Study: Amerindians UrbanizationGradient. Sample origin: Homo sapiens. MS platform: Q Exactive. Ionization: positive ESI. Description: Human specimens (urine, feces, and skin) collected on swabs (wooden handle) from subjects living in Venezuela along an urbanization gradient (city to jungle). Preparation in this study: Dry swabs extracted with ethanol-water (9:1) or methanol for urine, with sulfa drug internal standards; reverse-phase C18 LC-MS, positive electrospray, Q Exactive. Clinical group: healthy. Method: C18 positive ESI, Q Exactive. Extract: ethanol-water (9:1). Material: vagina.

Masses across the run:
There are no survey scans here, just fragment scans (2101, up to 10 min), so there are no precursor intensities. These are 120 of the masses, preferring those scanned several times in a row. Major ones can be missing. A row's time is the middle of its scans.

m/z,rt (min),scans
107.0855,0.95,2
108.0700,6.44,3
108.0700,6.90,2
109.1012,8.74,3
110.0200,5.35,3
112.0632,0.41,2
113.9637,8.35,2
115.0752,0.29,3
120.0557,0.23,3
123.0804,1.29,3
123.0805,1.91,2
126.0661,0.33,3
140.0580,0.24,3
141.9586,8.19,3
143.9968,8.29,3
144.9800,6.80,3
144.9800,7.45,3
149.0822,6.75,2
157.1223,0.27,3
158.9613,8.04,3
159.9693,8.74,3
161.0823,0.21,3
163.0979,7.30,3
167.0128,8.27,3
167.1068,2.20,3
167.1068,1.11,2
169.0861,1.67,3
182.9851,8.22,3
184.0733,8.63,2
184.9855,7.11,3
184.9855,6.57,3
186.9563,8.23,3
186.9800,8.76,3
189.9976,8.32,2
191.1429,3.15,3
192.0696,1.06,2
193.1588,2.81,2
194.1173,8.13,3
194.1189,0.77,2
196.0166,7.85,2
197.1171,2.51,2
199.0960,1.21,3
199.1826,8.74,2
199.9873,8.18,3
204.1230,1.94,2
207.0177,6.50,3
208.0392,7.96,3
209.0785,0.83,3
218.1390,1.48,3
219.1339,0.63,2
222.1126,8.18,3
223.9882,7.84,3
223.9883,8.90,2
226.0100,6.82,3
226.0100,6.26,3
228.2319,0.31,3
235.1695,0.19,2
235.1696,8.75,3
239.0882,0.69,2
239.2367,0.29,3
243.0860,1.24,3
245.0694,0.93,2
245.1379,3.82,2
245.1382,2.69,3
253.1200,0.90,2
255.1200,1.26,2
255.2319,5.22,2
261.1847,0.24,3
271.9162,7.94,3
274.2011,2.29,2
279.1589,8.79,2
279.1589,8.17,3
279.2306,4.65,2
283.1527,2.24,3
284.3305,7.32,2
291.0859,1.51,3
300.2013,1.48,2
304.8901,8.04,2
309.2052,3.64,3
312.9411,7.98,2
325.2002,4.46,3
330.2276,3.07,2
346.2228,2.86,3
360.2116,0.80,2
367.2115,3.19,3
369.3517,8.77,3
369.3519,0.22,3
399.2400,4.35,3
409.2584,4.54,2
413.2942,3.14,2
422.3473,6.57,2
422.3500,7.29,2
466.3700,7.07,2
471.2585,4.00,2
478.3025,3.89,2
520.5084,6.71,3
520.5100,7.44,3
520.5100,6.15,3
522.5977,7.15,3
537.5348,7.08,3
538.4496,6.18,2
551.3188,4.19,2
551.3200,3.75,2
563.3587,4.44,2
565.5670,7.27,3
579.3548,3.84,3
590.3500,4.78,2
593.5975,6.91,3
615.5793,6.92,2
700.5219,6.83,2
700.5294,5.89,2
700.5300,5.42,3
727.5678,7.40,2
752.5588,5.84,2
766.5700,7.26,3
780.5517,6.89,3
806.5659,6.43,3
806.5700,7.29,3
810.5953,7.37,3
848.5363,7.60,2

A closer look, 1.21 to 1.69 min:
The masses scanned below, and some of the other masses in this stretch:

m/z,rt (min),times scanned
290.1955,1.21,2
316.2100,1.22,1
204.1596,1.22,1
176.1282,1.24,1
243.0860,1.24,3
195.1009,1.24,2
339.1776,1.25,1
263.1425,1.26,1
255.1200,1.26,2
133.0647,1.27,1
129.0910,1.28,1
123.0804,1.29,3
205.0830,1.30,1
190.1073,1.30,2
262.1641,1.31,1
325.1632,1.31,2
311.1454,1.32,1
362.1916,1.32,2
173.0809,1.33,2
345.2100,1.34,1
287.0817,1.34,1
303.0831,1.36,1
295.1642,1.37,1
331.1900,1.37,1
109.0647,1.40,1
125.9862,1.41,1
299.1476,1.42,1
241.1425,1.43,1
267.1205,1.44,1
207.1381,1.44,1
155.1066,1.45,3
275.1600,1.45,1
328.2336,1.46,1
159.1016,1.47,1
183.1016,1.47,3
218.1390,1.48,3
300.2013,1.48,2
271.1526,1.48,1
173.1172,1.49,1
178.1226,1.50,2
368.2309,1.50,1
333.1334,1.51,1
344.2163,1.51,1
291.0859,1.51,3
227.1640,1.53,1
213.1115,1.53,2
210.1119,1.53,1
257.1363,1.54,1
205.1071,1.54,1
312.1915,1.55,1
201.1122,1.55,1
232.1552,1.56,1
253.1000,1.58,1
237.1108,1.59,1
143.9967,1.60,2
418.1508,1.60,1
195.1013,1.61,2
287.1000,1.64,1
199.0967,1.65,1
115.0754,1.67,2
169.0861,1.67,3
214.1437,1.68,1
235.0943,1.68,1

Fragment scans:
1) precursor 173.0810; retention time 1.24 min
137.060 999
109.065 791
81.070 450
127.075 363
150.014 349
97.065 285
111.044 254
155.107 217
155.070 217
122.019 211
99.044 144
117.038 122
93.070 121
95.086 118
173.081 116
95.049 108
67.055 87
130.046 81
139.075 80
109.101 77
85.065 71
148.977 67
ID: Ion formula C8H13O4+; adduct and structure open. Confidence 1.00.
Fragment ions:
67.055 = C5H7+
81.070 = C6H9+ (loss of C2H4O4)
85.065 = C5H9O+ (loss of C3H4O3)
93.070 = C7H9+ (loss of CH4O4)
95.049 = C6H7O+ (loss of C2H6O3)
95.086 = C7H11+ (loss of CH2O4)
97.065 = C6H9O+ (loss of C2H4O3)
99.044 = C5H7O2+ (loss of C3H6O2)
109.065 = C7H9O+ (loss of CH2O2 + H2O)
111.044 = C6H7O2+ (loss of C2H6O2)
127.075 = C7H11O2+ (loss of CH2O2)
137.060 = C8H9O2+ (loss of 2 H2O)
155.070 = C8H11O3+ (loss of H2O)
173.081 = C8H13O4+ precursor

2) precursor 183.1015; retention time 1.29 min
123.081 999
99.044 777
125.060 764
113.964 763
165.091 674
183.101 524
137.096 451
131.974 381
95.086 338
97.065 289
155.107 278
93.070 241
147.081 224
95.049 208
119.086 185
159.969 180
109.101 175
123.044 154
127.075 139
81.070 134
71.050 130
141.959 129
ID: Ion formula C10H15O3+; adduct and structure open. Confidence 1.00.
Fragment ions:
71.050 = C4H7O+
81.070 = C6H9+
93.070 = C7H9+ (loss of C3H6O3)
95.049 = C6H7O+ (loss of C4H8O2)
95.086 = C7H11+ (loss of C3H4O3)
97.065 = C6H9O+ (loss of C4H6O2)
99.044 = C5H7O2+ (loss of C5H8O)
109.101 = C8H13+ (loss of C2H2O3)
119.086 = C9H11+ (loss of CH2O2 + H2O)
123.044 = C7H7O2+ (loss of C3H8O)
125.060 = C7H9O2+ (loss of C3H6O)
127.075 = C7H11O2+ (loss of C3H4O)
137.096 = C9H13O+ (loss of CH2O2)
147.081 = C10H11O+ (loss of 2 H2O)
155.107 = C9H15O2+ (loss of CO)
165.091 = C10H13O2+ (loss of H2O)
183.101 = C10H15O3+ precursor

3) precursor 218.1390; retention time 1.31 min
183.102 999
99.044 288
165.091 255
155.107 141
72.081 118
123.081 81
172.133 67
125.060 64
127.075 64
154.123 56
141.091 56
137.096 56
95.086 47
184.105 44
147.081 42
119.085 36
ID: Ion formula C10H20NO4+; adduct and structure open. Confidence 1.00.
Fragment ions:
95.086 = C7H11+
99.044 = C5H7O2+
125.060 = C7H9O2+
127.075 = C7H11O2+ (loss of C3H9NO2)
137.096 = C9H13O+
141.091 = C8H13O2+ (loss of C2H7NO2)
147.081 = C10H11O+
154.123 = C9H16NO+ (loss of CH2O2 + H2O)
155.107 = C9H15O2+ (loss of CH5NO2)
165.091 = C10H13O2+ (loss of 2 H2O + NH3)
172.133 = C9H18NO2+ (loss of CH2O2)
183.102 = C10H15O3+ (loss of H2O + NH3)

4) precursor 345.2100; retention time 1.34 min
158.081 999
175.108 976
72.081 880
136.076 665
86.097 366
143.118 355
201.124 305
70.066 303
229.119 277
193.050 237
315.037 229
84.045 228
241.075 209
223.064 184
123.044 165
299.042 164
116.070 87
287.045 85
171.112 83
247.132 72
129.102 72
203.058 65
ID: Small ions: 123.044 C7H7O2+, 116.070 C5H10NO2+, 86.097 C5H12N+, 84.045 C4H6NO+, 72.081 C4H10N+, 70.066 C4H8N+. Commonly read as 86.097 (leucine or isoleucine immonium), 84.045 (glutamate or glutamine fragment), 70.066 (proline immonium), though other structures fit. No formula scored well. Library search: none.

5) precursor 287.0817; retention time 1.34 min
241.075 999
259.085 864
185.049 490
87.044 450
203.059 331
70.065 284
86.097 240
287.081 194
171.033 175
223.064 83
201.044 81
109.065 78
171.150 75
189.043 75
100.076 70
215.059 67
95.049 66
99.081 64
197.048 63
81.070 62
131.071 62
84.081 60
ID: Small ions: 99.081 C6H11O+, 87.044 C4H7O2+, 86.097 C5H12N+, 84.081 C5H10N+, 81.070 C6H9+, 70.065 C4H8N+. Commonly read as 86.097 (leucine or isoleucine immonium), 70.065 (proline immonium), though other structures fit. Ranked ion formulas (unconfirmed): C10H15N4O4S+, score 0.21. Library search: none.

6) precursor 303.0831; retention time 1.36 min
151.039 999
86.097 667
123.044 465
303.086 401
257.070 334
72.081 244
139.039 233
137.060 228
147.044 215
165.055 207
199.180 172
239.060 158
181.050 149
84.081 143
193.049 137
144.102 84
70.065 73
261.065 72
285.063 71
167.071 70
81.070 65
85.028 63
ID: Small ions: 123.044 C7H7O2+, 86.097 C5H12N+, 85.028 C4H5O2+, 84.081 C5H10N+, 81.070 C6H9+, 72.081 C4H10N+, 70.065 C4H8N+. Commonly read as 86.097 (leucine or isoleucine immonium), though other structures fit. Ranked ion formulas (unconfirmed): C11H15N2O8+, score 0.30. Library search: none.

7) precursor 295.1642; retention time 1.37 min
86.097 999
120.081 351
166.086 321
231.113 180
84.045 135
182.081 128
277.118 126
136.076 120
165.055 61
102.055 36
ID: Tentatively H-Leu-Tyr-OH, CC(C)CC(N)C(=O)NC(Cc1ccc(O)cc1)C(=O)O or a related isomer (C15H22N2O4, [M+H]+). Confidence 0.56. Class: Carboxylic acids and derivatives.
Fragment ions:
84.045 = C4H6NO+
86.097 = C5H12N+
120.081 = C8H10N+
136.076 = C8H10NO+
165.055 = C9H9O3+
166.086 = C9H12NO2+
182.081 = C9H12NO3+
231.113 = C13H15N2O2+

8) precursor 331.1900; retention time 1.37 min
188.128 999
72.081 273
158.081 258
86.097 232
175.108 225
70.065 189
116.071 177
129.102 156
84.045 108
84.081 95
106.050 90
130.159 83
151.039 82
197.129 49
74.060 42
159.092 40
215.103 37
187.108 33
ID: Small ions: 130.159 C8H20N+, 116.071 C5H10NO2+, 106.050 C3H8NO3+, 86.097 C5H12N+, 84.081 C5H10N+, 84.045 C4H6NO+, 72.081 C4H10N+, 70.065 C4H8N+. Commonly read as 86.097 (leucine or isoleucine immonium), 70.065 (proline immonium), though other structures fit. No formula scored well. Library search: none.

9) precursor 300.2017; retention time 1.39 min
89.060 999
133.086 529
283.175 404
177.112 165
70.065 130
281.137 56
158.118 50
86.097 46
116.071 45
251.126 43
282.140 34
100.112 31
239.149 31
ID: Hexaethylene glycol, OCCOCCOCCOCCOCCOCCO; C12H26O7, [M+NH4]+. No standard was run. Confidence 0.92.
Fragment ions:
89.060 = C4H9O2+ (*CCOCCO)
158.118 = C8H16NO2+
283.175 = C12H27O7+ (loss of NH3)
Possible structures for C12H26O7 [M+NH4]+ (probability):
0.92 Hexaethylene glycol, OCCOCCOCCOCCOCCOCCO
0.08 other

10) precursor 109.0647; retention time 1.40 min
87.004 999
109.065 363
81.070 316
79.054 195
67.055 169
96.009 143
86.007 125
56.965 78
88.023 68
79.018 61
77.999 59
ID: Ion formula C7H9O+; adduct and structure open. A better scan would help confirm this. Much of the strong signal is not assigned to this ion.

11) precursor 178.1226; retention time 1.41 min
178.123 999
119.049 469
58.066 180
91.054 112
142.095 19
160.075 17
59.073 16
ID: Ion formula C11H16NO+; adduct and structure open. Confidence 1.00.
Fragment ions:
58.066 = C3H8N+
91.054 = C7H7+ (loss of C4H9NO)
119.049 = C8H7O+ (loss of C3H9N)
178.123 = C11H16NO+ precursor
Possible structures for C11H16NO [M]+ (probability):
0.16 (2-formylphenyl)methyl-trimethylazanium, C[N+](C)(C)Cc1ccccc1C=O
0.09 trimethyl(phenacyl)azanium, C[N+](C)(C)CC(=O)c1ccccc1
0.06 (3-formylphenyl)methyl-trimethylazanium, C[N+](C)(C)Cc1cccc(C=O)c1
0.69 other

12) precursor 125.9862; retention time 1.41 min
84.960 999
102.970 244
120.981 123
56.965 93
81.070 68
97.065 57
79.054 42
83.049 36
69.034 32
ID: Likely calcium adduct ion: CaC3H4NO2+. Confidence 0.65.

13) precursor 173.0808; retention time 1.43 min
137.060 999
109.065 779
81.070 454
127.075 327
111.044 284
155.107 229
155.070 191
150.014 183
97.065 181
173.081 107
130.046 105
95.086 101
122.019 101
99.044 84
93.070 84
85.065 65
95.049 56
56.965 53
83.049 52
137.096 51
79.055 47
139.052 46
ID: Ion formula C8H13O4+; adduct and structure open. Confidence 1.00.
Fragment ions:
79.055 = C6H7+ (loss of C2H6O4)
81.070 = C6H9+ (loss of C2H4O4)
83.049 = C5H7O+ (loss of C3H6O3)
85.065 = C5H9O+ (loss of C3H4O3)
93.070 = C7H9+ (loss of CH4O4)
95.049 = C6H7O+ (loss of C2H6O3)
95.086 = C7H11+ (loss of CH2O4)
97.065 = C6H9O+ (loss of C2H4O3)
99.044 = C5H7O2+ (loss of C3H6O2)
109.065 = C7H9O+ (loss of CH2O2 + H2O)
111.044 = C6H7O2+ (loss of C2H6O2)
127.075 = C7H11O2+ (loss of CH2O2)
137.060 = C8H9O2+ (loss of 2 H2O)
155.070 = C8H11O3+ (loss of H2O)
173.081 = C8H13O4+ precursor

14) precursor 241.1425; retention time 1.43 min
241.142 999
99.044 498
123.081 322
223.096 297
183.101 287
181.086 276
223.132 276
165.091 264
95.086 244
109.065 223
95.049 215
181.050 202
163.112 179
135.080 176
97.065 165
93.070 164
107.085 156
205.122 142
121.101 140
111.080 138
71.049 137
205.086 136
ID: Neutral losses: H2O to 223.132, 2 H2O to 205.122, C6H10O4 to 95.086. Small ions: 107.085 C8H11+, 97.065 C6H9O+, 95.086 C7H11+, 93.070 C7H9+, 71.049 C4H7O+. No formula scored well. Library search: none.

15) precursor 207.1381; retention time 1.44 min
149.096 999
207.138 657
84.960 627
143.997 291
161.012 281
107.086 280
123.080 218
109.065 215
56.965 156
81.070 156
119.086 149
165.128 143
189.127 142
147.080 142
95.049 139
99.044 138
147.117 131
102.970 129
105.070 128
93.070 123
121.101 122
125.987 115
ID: Ion formula C13H19O2+; adduct and structure open. Confidence 1.00.
Fragment ions:
81.070 = C6H9+
93.070 = C7H9+
95.049 = C6H7O+
99.044 = C5H7O2+
105.070 = C8H9+
107.086 = C8H11+
109.065 = C7H9O+ (loss of C6H10O)
119.086 = C9H11+ (loss of C4H8O2)
147.080 = C10H11O+ (loss of C3H8O)
147.117 = C11H15+ (loss of C2H4O2)
149.096 = C10H13O+ (loss of C3H6O)
165.128 = C11H17O+ (loss of C2H2O)
189.127 = C13H17O+ (loss of H2O)
207.138 = C13H19O2+ precursor

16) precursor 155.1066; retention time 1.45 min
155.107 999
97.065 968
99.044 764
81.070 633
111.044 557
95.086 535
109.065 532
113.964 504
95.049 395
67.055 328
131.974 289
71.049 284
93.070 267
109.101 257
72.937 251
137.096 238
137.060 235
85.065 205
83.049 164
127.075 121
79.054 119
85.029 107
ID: Ion formula C9H15O2+; adduct and structure open. Confidence 1.00.
Fragment ions:
67.055 = C5H7+ (loss of C4H8O2)
71.049 = C4H7O+ (loss of C5H8O)
79.054 = C6H7+ (loss of C3H8O2)
81.070 = C6H9+ (loss of C3H6O2)
83.049 = C5H7O+ (loss of C4H8O)
85.029 = C4H5O2+ (loss of C5H10)
85.065 = C5H9O+ (loss of C4H6O)
93.070 = C7H9+ (loss of C2H6O2)
95.049 = C6H7O+ (loss of C3H8O)
95.086 = C7H11+ (loss of C2H4O2)
97.065 = C6H9O+ (loss of C3H6O)
99.044 = C5H7O2+ (loss of C4H8)
109.065 = C7H9O+ (loss of C2H6O)
109.101 = C8H13+ (loss of CH2O2)
111.044 = C6H7O2+ (loss of C3H8)
127.075 = C7H11O2+ (loss of C2H4)
137.096 = C9H13O+ (loss of H2O)
155.107 = C9H15O2+ precursor

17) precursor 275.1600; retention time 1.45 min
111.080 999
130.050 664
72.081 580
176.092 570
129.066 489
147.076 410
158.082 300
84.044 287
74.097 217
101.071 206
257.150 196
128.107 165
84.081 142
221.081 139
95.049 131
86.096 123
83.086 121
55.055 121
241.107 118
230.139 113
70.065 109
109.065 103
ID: Likely formula C12H22N2O5 ([M+H]+, ion C12H23N2O5+). Confidence 0.97.
Fragment ions:
55.055 = C4H7+
70.065 = C4H8N+
72.081 = C4H10N+
74.097 = C4H12N+
83.086 = C6H11+
84.044 = C4H6NO+
84.081 = C5H10N+
86.096 = C5H12N+
95.049 = C6H7O+
101.071 = C4H9N2O+
109.065 = C7H9O+
111.080 = C7H11O+
128.107 = C7H14NO+
129.066 = C5H9N2O2+
130.050 = C5H8NO3+
147.076 = C5H11N2O3+
158.082 = C7H12NO3+
176.092 = C7H14NO4+ (loss of C5H9NO)
230.139 = C11H20NO4+ (loss of CH3NO)
257.150 = C12H21N2O4+ (loss of H2O)
Possible structures for C12H22N2O5 [M+H]+ (probability):
0.07 5-amino-2-(3-hydroxyheptanoylamino)-5-oxopentanoic acid, CCCCC(O)CC(=O)NC(CCC(N)=O)C(=O)O (in silico)
0.05 N(2)-(3-hydroxy-3-methylhexanoyl)-glutamine, CCCC(C)(O)CC(=O)NC(CCC(N)=O)C(=O)O
0.88 other

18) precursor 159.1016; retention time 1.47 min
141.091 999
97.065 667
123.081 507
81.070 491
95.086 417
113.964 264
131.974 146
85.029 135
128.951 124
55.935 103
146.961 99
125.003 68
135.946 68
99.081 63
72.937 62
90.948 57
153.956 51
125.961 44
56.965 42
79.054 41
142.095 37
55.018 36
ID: Likely formula C8H14O3 ([M+H]+, ion C8H15O3+). Confidence 0.99.
Fragment ions:
79.054 = C6H7+
81.070 = C6H9+ (loss of C2H6O3)
85.029 = C4H5O2+ (loss of C4H10O)
95.086 = C7H11+ (loss of CH2O2 + H2O)
97.065 = C6H9O+ (loss of C2H6O2)
99.081 = C6H11O+ (loss of C2H4O2)
141.091 = C8H13O2+ (loss of H2O)

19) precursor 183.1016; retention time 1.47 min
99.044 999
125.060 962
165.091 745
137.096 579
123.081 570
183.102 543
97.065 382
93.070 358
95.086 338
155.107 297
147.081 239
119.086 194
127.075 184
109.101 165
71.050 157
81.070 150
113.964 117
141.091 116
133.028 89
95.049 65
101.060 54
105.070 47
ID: Ion formula C10H15O3+; adduct and structure open. Confidence 1.00.
Fragment ions:
71.050 = C4H7O+
81.070 = C6H9+
93.070 = C7H9+ (loss of C3H6O3)
95.049 = C6H7O+ (loss of C4H8O2)
95.086 = C7H11+ (loss of C3H4O3)
97.065 = C6H9O+ (loss of C4H6O2)
99.044 = C5H7O2+ (loss of C5H8O)
101.060 = C5H9O2+ (loss of C5H6O)
105.070 = C8H9+ (loss of C2H6O3)
109.101 = C8H13+ (loss of C2H2O3)
119.086 = C9H11+ (loss of CH2O2 + H2O)
125.060 = C7H9O2+ (loss of C3H6O)
127.075 = C7H11O2+ (loss of C3H4O)
137.096 = C9H13O+ (loss of CH2O2)
141.091 = C8H13O2+ (loss of C2H2O)
147.081 = C10H11O+ (loss of 2 H2O)
155.107 = C9H15O2+ (loss of CO)
165.091 = C10H13O2+ (loss of H2O)
183.102 = C10H15O3+ precursor

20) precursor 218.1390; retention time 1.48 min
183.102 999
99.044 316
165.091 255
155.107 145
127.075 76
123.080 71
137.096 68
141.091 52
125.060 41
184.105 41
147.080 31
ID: Likely formula C10H16O4 ([M+NH4]+, ion C10H20NO4+). Confidence 0.99.
Fragment ions:
99.044 = C5H7O2+
125.060 = C7H9O2+
127.075 = C7H11O2+ (loss of C3H9NO2)
137.096 = C9H13O+
141.091 = C8H13O2+ (loss of C2H7NO2)
155.107 = C9H15O2+ (loss of CH5NO2)
165.091 = C10H13O2+ (loss of 2 H2O + NH3)
183.102 = C10H15O3+ (loss of H2O + NH3)
Possible structures for C10H16O4 [M+NH4]+ (probability):
0.18 6,9-dioxo-decanoic acid, CC(=O)CCC(=O)CCCCC(=O)O
0.82 other

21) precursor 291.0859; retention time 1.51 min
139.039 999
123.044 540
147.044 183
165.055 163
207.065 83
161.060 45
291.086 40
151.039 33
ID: [M+H]+ of epicatechin (C15H14O6); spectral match. Oc1ccc(C2Oc3cc(O)cc(O)c3CC2O)cc1O Ambiguous: 3`,4,4`,5,7-Pentahydroxyflavan (Oc1cc(O)c2c(c1)OC(c1ccc(O)c(O)c1)CC2O) fits too.
Fragment ions:
123.044 = C7H7O2+
139.039 = C7H7O3+
147.044 = C9H7O2+
151.039 = C8H7O3+
161.060 = C10H9O2+
165.055 = C9H9O3+
207.065 = C11H11O4+ (loss of C4H4O2)
291.086 = C15H15O6+ precursor

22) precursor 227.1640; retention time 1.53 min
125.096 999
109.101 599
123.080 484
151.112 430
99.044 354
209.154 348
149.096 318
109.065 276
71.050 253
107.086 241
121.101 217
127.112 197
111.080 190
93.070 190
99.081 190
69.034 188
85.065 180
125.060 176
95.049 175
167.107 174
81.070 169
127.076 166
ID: Formula only (level 4): ion C13H23O3+; adduct uncertain.
Fragment ions:
69.034 = C4H5O+
71.050 = C4H7O+
81.070 = C6H9+
85.065 = C5H9O+
93.070 = C7H9+
95.049 = C6H7O+
99.044 = C5H7O2+
99.081 = C6H11O+
107.086 = C8H11+
109.065 = C7H9O+
109.101 = C8H13+
111.080 = C7H11O+
125.060 = C7H9O2+
127.076 = C7H11O2+
127.112 = C8H15O+
149.096 = C10H13O+
151.112 = C10H15O+ (loss of C3H8O2)
167.107 = C10H15O2+ (loss of C3H8O)
209.154 = C13H21O2+ (loss of H2O)

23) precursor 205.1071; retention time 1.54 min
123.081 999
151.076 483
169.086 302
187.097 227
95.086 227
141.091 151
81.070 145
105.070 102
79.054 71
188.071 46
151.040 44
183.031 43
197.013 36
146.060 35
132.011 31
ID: Level 3: related to the [M+H]+ ion of Hydroxysebacic acid, O=C(O)CCCCCCC(O)CC(=O)O, with -CH2 (-14.0157 Da). That gives C9H16O5 ([M+H]+). Treat the relationship as a lead only.
Fragment ions:
79.054 = C6H7+
81.070 = C6H9+
95.086 = C7H11+
105.070 = C8H9+
141.091 = C8H13O2+ (loss of CH2O2 + H2O)
151.076 = C9H11O2+ (loss of 3 H2O)
169.086 = C9H13O3+ (loss of 2 H2O)
187.097 = C9H15O4+ (loss of H2O)

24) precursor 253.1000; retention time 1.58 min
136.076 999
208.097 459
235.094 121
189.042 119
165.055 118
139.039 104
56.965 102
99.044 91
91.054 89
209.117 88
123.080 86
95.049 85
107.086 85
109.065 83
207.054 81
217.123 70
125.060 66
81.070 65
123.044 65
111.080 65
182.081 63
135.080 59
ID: Small ions: 107.086 C8H11+, 99.044 C5H7O2+, 91.054 C7H7+, 81.070 C6H9+. No formula scored well. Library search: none.

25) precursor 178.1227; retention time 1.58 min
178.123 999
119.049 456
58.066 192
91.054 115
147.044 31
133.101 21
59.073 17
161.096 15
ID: Ion formula C11H16NO+; adduct and structure open. Confidence 1.00.
Fragment ions:
58.066 = C3H8N+
91.054 = C7H7+ (loss of C4H9NO)
119.049 = C8H7O+ (loss of C3H9N)
178.123 = C11H16NO+ precursor
Possible structures for C11H16NO [M]+ (probability):
0.16 (2-formylphenyl)methyl-trimethylazanium, C[N+](C)(C)Cc1ccccc1C=O
0.09 trimethyl(phenacyl)azanium, C[N+](C)(C)CC(=O)c1ccccc1
0.06 (3-formylphenyl)methyl-trimethylazanium, C[N+](C)(C)Cc1cccc(C=O)c1
0.69 other

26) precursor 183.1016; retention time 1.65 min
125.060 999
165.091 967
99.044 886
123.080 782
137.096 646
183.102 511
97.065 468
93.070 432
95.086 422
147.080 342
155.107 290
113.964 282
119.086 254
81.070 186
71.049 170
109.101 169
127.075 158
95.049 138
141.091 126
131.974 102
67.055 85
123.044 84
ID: Ion formula C10H15O3+; adduct and structure open. Confidence 1.00.
Fragment ions:
67.055 = C5H7+
71.049 = C4H7O+
81.070 = C6H9+
93.070 = C7H9+ (loss of C3H6O3)
95.049 = C6H7O+ (loss of C4H8O2)
95.086 = C7H11+ (loss of C3H4O3)
97.065 = C6H9O+ (loss of C4H6O2)
99.044 = C5H7O2+ (loss of C5H8O)
109.101 = C8H13+ (loss of C2H2O3)
119.086 = C9H11+ (loss of CH2O2 + H2O)
123.044 = C7H7O2+ (loss of C3H8O)
125.060 = C7H9O2+ (loss of C3H6O)
127.075 = C7H11O2+ (loss of C3H4O)
137.096 = C9H13O+ (loss of CH2O2)
141.091 = C8H13O2+ (loss of C2H2O)
147.080 = C10H11O+ (loss of 2 H2O)
155.107 = C9H15O2+ (loss of CO)
165.091 = C10H13O2+ (loss of H2O)
183.102 = C10H15O3+ precursor

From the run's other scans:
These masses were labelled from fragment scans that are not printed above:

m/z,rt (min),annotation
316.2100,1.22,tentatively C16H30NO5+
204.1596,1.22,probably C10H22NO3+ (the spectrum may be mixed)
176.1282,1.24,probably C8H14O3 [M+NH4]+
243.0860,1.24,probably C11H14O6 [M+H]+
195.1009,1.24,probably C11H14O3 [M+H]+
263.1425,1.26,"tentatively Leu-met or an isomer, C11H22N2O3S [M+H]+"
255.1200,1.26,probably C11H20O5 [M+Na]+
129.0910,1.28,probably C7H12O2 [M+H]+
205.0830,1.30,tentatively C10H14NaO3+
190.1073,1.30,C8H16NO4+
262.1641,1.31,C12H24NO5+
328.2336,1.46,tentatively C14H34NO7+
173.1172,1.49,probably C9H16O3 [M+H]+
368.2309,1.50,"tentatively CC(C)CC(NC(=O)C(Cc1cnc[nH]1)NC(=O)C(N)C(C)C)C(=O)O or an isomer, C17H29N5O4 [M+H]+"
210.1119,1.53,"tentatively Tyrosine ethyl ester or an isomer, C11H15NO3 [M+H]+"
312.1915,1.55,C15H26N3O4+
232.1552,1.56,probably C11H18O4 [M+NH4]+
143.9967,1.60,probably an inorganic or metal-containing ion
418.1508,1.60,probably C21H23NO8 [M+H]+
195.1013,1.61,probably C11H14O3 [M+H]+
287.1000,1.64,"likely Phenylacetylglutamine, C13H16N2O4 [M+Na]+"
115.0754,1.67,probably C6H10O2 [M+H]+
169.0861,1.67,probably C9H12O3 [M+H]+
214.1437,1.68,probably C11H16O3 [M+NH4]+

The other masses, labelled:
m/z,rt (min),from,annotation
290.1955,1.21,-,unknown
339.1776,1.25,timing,probably [2M+Na]+ of the molecule that gives 176.1282 (C8H14O3)
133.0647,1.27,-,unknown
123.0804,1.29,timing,probably [M+H-2H2O]+ of the molecule that gives 176.1282 (C8H14O3)
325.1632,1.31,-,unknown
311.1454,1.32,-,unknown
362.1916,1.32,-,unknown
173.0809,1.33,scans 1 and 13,C8H13O4+
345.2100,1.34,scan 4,unknown
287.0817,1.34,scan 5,unknown
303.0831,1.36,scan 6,unknown
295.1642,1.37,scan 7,"tentatively H-Leu-Tyr-OH or an isomer, C15H22N2O4 [M+H]+"
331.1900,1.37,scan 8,unknown
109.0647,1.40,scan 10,probably C7H9O+ (the spectrum may be mixed)
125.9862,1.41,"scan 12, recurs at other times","probably a calcium adduct ion (perhaps background, or a peak's tail)"
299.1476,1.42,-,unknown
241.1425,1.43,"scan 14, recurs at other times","unknown (perhaps background, or a peak's tail)"
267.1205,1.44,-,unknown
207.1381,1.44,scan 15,C13H19O2+
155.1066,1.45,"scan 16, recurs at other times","C9H15O2+ (perhaps background, or a peak's tail)"
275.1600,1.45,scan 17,probably C12H22N2O5 [M+H]+
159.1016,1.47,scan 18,probably C8H14O3 [M+H]+
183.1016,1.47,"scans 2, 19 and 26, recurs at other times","C10H15O3+ (perhaps background, or a peak's tail)"
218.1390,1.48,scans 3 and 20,probably C10H16O4 [M+NH4]+
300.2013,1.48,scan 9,"Hexaethylene glycol, C12H26O7 [M+NH4]+, usually a lab contaminant"
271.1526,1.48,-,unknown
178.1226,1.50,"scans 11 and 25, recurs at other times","C11H16NO+ (perhaps background, or a peak's tail)"
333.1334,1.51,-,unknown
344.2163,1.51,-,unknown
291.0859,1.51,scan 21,"putatively epicatechin or an isomer, C15H14O6 [M+H]+"
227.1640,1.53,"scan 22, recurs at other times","C13H23O3+ (perhaps background, or a peak's tail)"
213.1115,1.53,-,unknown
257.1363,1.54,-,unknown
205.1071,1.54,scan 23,probably C9H16O5 [M+H]+
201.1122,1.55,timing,probably [M+H]+ of the molecule that gives 218.1390 (C10H16O4)
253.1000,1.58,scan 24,unknown
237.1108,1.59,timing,probably [M+Na]+ of the molecule that gives 232.1552 (C11H18O4)
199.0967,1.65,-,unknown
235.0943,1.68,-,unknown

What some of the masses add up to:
- At 1.24 min, 3 masses probably come from one molecule, C8H14O3: 176.1282 [M+NH4]+, 123.0804 [M+H-2H2O]+ and 339.1776 [2M+Na]+.
- At 1.48 min, 2 masses probably come from one molecule, C10H16O4: 218.1390 [M+NH4]+ and 201.1122 [M+H]+.
- At 1.56 min, 2 masses probably come from one molecule, C11H18O4: 232.1552 [M+NH4]+ and 237.1108 [M+Na]+.